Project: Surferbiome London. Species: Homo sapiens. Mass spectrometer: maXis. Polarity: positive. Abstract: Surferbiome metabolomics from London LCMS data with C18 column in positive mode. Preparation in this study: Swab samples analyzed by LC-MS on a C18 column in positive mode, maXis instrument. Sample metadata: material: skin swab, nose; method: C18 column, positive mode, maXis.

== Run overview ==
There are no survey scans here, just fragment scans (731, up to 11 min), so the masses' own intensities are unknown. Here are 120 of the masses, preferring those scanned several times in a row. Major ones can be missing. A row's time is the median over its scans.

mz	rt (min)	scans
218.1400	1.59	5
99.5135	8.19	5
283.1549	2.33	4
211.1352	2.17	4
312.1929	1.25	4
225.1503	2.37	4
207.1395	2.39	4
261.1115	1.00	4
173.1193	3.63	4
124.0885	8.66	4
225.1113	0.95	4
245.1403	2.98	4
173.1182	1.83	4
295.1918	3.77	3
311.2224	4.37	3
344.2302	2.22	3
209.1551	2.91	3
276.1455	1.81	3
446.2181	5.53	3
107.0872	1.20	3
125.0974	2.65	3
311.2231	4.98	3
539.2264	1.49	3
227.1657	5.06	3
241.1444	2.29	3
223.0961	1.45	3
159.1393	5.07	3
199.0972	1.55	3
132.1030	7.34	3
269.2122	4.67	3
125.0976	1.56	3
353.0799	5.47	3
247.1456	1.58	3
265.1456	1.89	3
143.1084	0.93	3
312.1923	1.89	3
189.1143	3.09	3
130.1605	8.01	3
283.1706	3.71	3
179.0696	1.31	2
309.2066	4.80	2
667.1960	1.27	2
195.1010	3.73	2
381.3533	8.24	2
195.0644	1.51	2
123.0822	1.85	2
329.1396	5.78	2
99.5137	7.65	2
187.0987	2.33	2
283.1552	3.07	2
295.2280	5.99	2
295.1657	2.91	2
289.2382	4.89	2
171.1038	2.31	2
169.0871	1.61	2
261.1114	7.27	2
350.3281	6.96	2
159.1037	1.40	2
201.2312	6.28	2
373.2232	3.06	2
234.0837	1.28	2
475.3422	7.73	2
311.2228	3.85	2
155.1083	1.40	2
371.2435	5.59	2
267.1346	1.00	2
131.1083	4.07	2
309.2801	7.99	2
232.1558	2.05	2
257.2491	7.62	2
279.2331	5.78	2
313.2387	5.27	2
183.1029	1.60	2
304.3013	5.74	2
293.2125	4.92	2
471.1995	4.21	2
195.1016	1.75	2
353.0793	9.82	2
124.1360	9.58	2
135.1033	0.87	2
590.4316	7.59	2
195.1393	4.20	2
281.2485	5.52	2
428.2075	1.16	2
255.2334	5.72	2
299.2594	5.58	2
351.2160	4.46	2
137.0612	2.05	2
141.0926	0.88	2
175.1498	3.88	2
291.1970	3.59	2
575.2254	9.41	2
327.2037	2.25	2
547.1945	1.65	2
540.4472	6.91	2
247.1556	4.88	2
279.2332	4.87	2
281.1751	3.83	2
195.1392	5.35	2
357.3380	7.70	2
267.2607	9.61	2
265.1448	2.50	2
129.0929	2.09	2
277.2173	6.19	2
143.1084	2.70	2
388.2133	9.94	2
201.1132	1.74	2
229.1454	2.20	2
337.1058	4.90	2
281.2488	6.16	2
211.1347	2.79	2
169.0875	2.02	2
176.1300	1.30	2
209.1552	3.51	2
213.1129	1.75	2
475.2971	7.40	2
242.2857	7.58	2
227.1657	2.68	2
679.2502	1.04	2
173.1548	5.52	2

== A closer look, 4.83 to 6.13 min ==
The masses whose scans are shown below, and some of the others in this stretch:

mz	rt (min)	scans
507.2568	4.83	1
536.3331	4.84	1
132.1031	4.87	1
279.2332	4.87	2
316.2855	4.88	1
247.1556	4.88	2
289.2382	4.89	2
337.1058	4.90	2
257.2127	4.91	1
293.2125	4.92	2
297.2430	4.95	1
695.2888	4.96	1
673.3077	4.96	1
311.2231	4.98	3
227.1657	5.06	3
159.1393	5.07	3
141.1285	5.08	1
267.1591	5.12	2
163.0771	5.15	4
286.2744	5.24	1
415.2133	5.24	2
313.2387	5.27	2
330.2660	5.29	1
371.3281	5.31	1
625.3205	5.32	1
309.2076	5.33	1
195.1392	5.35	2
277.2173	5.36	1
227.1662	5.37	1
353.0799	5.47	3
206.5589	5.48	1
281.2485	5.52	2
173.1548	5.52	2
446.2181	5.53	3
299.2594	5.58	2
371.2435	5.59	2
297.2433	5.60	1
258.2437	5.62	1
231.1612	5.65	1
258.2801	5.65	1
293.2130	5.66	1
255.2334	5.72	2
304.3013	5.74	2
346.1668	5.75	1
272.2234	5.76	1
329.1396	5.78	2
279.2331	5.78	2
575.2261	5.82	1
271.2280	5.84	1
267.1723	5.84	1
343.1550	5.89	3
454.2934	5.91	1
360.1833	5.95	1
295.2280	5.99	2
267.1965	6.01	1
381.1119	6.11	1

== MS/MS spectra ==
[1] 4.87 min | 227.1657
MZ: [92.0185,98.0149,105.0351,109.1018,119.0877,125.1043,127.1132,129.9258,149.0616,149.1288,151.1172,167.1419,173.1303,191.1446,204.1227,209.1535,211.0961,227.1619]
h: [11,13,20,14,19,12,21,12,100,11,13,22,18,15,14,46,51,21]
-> Ion formula probably C13H23O3+. A better scan would help confirm this. Much of the strong signal is not assigned to this ion.

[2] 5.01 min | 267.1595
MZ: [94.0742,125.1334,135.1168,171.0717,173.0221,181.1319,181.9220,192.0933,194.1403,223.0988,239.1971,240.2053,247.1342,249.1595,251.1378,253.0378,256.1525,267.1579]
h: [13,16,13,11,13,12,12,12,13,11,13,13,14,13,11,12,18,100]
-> Ion formula probably C15H23O4+. Much of the strong signal is not assigned to this ion.

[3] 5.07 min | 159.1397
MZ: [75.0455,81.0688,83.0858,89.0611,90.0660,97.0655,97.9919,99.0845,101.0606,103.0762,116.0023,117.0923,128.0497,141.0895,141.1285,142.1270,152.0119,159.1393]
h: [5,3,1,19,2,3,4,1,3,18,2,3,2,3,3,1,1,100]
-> Precursor loses H2O to 141.1285, C3H6 to 117.0923, C4H8 to 103.0762. Small ions: 83.0858 C6H11+.

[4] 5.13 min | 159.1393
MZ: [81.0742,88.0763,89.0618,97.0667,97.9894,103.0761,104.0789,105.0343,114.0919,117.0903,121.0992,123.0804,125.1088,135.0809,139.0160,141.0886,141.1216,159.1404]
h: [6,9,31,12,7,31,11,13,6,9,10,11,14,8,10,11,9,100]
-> Precursor loses C4H8 to 103.0761.

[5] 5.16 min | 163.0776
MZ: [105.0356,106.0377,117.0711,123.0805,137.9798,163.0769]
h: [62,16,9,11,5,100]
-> Precursor loses CH2O2 to 117.0711.

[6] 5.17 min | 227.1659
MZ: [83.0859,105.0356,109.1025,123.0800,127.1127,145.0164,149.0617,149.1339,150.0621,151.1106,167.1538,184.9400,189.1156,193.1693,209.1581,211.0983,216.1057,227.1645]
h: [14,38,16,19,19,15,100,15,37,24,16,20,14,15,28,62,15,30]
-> Ion formula probably C13H23O3+. A better scan would help confirm this. Much of the strong signal is not assigned to this ion.

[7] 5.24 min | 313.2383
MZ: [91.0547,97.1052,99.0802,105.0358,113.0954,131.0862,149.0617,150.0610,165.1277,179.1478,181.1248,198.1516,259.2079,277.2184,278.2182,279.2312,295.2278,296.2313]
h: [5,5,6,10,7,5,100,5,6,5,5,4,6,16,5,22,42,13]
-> Ion formula probably C18H33O4+. Another ion of the same compound would help confirm this. Much of the strong signal is not assigned to this ion.

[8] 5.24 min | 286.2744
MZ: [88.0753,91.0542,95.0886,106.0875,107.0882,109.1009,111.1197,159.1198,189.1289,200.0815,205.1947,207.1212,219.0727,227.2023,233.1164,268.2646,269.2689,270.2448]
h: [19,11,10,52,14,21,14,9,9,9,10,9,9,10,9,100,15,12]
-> Ion formula probably C17H36NO2+.

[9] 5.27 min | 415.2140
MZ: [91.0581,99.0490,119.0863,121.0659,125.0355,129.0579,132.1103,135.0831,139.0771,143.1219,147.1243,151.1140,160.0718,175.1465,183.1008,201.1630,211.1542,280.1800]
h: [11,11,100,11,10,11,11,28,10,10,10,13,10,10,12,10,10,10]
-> Ion formula probably C24H31O6+. A better scan would help confirm this.

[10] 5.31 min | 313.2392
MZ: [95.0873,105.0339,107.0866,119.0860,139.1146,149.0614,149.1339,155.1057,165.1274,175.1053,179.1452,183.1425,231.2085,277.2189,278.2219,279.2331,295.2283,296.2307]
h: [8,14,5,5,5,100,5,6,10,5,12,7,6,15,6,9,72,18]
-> Ion formula probably C18H33O4+. Another ion of the same compound would help confirm this. Much of the strong signal is not assigned to this ion.

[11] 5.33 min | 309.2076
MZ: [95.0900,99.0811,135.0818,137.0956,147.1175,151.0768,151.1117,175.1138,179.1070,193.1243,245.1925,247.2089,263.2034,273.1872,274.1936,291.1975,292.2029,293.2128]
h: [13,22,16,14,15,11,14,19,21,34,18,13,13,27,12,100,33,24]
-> Ion formula C18H29O4+; adduct and structure open. A better scan would help confirm this.

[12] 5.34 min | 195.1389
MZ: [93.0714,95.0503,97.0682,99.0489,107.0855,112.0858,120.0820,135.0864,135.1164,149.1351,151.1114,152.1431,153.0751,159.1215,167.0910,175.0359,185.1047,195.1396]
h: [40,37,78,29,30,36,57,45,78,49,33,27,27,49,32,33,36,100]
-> Precursor loses C2H4O2 to 135.1164. Small ions: 151.1114 C10H15O+, 135.1164 C10H15+, 107.0855 C8H11+.

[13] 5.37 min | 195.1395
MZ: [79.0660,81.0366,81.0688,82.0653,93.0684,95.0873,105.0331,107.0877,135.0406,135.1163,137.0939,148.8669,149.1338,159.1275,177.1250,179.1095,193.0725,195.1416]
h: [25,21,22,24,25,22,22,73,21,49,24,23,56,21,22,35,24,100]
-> Precursor loses CH2O2 to 149.1338.

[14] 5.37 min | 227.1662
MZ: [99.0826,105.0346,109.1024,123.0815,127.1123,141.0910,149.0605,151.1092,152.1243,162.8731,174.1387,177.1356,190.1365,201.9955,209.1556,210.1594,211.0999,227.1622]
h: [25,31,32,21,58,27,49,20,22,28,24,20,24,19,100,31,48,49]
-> Precursor loses H2O to 209.1556.

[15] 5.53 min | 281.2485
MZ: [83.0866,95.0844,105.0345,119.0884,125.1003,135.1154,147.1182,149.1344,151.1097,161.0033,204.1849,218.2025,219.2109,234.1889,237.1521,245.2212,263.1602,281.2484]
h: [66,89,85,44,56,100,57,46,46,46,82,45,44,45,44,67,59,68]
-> Ion formula C18H33O2+; adduct and structure open. Much of the strong signal is not assigned to this ion.

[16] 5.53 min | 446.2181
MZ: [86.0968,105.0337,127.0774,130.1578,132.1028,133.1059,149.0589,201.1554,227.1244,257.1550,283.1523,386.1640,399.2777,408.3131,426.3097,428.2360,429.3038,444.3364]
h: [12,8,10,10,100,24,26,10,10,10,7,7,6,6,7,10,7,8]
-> Ion formula probably C24H32NO7+.

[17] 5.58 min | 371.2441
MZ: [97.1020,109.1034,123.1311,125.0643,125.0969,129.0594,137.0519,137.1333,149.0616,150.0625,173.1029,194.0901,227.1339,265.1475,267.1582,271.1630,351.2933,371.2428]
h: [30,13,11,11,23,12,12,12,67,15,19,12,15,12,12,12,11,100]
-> Ion formula probably C20H35O6+. A better scan would help confirm this. Much of the strong signal is not assigned to this ion.

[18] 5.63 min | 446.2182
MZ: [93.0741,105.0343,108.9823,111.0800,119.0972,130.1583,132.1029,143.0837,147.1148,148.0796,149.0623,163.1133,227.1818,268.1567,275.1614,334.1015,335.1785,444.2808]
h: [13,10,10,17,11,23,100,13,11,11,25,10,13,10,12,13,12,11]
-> Ion formula probably C24H32NO7+. A better scan would help confirm this.

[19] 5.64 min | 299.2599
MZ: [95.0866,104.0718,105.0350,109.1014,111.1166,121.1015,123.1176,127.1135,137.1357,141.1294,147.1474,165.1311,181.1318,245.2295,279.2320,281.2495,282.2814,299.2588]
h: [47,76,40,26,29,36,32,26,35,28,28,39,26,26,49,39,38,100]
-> Ion formula C18H35O3+; adduct and structure open. A better scan would help confirm this. Much of the strong signal is not assigned to this ion.

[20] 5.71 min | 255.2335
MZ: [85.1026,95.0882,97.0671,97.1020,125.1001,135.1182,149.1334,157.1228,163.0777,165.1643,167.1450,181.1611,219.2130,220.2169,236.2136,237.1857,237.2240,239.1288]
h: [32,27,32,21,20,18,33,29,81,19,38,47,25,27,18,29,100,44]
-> Unknown.

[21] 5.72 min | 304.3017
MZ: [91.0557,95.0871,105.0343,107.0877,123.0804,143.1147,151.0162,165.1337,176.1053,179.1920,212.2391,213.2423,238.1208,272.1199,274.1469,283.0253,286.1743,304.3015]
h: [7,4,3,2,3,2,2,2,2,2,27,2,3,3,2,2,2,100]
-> Not annotated.

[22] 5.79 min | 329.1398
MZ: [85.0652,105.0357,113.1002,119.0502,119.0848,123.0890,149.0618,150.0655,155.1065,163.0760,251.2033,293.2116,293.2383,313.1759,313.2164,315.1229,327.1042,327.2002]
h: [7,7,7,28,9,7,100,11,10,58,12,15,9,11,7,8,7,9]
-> Ion formula probably C19H21O5+. Much of the strong signal is not assigned to this ion.

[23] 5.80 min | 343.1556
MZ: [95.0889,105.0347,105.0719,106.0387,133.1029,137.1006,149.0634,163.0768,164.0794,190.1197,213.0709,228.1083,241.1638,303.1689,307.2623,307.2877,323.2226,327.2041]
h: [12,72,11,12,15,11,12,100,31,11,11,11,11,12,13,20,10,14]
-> Ion formula probably C20H23O5+. Much of the strong signal is not assigned to this ion.

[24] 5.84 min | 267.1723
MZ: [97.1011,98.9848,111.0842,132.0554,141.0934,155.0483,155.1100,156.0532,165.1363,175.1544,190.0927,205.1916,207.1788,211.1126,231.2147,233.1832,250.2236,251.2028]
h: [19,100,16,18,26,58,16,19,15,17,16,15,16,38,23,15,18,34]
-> Precursor loses H2S to 233.1832. Small ions: 97.1011 C7H13+.

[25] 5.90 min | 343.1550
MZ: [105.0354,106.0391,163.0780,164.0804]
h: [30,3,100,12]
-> Ion formula C20H23O5+; adduct and structure open. A better scan would help confirm this. Much of the strong signal is not assigned to this ion.

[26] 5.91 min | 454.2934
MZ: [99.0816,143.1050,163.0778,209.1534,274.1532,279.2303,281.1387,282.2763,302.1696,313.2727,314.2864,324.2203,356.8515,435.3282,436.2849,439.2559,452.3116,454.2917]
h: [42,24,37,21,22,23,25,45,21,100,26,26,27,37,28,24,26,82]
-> Level 3: LPE 16:0 | C21H44NO7P | [M+H]+.
Peak assignments: 454.2917 = C21H45NO7P+ precursor; 313.2727 = C19H37O3+; 302.1696 = C11H29NO6P+; 282.2763 = C18H36NO+; 279.2303 = C18H31O2+; 209.1534 = C13H21O2+

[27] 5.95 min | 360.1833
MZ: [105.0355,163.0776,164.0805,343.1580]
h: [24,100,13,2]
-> Ion formula C20H26NO5+; adduct and structure open. A better scan would help confirm this. Much of the strong signal is not assigned to this ion.

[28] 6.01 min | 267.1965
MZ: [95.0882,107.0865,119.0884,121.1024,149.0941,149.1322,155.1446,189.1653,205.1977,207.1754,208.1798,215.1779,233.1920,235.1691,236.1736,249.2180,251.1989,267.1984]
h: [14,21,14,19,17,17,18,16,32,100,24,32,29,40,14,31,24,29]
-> Ion formula probably C16H27O3+.

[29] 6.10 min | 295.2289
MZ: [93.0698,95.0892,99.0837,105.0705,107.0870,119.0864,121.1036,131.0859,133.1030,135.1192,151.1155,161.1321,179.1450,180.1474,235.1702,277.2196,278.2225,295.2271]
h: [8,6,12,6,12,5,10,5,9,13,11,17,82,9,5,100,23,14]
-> Ion formula probably C18H31O3+. A better scan would help confirm this.

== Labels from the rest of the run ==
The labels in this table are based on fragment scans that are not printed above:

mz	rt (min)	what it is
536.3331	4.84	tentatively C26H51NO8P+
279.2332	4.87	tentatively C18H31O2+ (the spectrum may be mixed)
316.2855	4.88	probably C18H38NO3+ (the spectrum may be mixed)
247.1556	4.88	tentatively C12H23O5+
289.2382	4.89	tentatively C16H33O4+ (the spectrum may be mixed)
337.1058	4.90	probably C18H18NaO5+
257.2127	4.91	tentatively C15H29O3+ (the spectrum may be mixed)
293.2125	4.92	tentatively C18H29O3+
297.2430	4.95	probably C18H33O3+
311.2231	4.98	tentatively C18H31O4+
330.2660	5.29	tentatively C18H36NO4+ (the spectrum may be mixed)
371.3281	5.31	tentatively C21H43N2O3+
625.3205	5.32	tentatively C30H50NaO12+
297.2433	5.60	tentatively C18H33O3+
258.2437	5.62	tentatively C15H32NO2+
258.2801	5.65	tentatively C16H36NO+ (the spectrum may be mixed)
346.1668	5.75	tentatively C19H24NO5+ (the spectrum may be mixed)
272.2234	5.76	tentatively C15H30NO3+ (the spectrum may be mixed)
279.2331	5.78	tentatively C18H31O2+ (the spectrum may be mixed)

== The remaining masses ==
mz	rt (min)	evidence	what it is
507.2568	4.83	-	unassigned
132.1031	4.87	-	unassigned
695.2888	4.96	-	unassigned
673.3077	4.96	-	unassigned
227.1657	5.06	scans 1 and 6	tentatively C13H23O3+ (the spectrum may be mixed)
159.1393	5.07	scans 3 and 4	unassigned
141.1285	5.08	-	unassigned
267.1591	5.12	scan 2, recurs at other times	tentatively C15H23O4+ (the spectrum may be mixed) (perhaps background, or a peak's tail)
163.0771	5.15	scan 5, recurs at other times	unassigned (perhaps background, or a peak's tail)
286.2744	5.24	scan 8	tentatively C17H36NO2+
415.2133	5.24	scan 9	tentatively C24H31O6+
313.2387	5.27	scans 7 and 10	tentatively C18H33O4+ (the spectrum may be mixed)
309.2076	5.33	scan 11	probably C18H29O4+
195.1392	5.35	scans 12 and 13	unassigned
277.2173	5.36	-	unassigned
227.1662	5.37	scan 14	unassigned
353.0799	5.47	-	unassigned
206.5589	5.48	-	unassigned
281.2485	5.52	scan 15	probably C18H33O2+ (the spectrum may be mixed)
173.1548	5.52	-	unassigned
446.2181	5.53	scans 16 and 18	tentatively C24H32NO7+
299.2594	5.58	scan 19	probably C18H35O3+ (the spectrum may be mixed)
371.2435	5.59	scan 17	tentatively C20H35O6+ (the spectrum may be mixed)
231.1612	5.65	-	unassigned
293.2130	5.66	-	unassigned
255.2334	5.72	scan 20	unassigned
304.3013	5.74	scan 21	unassigned
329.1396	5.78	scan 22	tentatively C19H21O5+ (the spectrum may be mixed)
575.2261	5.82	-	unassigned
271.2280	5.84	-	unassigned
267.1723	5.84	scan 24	unassigned
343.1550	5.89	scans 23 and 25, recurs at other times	tentatively C20H23O5+ (the spectrum may be mixed) (perhaps background, or a peak's tail)
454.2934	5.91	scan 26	LPE 16:0, C21H44NO7P [M+H]+
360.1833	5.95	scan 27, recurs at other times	probably C20H26NO5+ (the spectrum may be mixed) (perhaps background, or a peak's tail)
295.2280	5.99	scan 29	tentatively C18H31O3+
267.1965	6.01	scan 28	tentatively C16H27O3+
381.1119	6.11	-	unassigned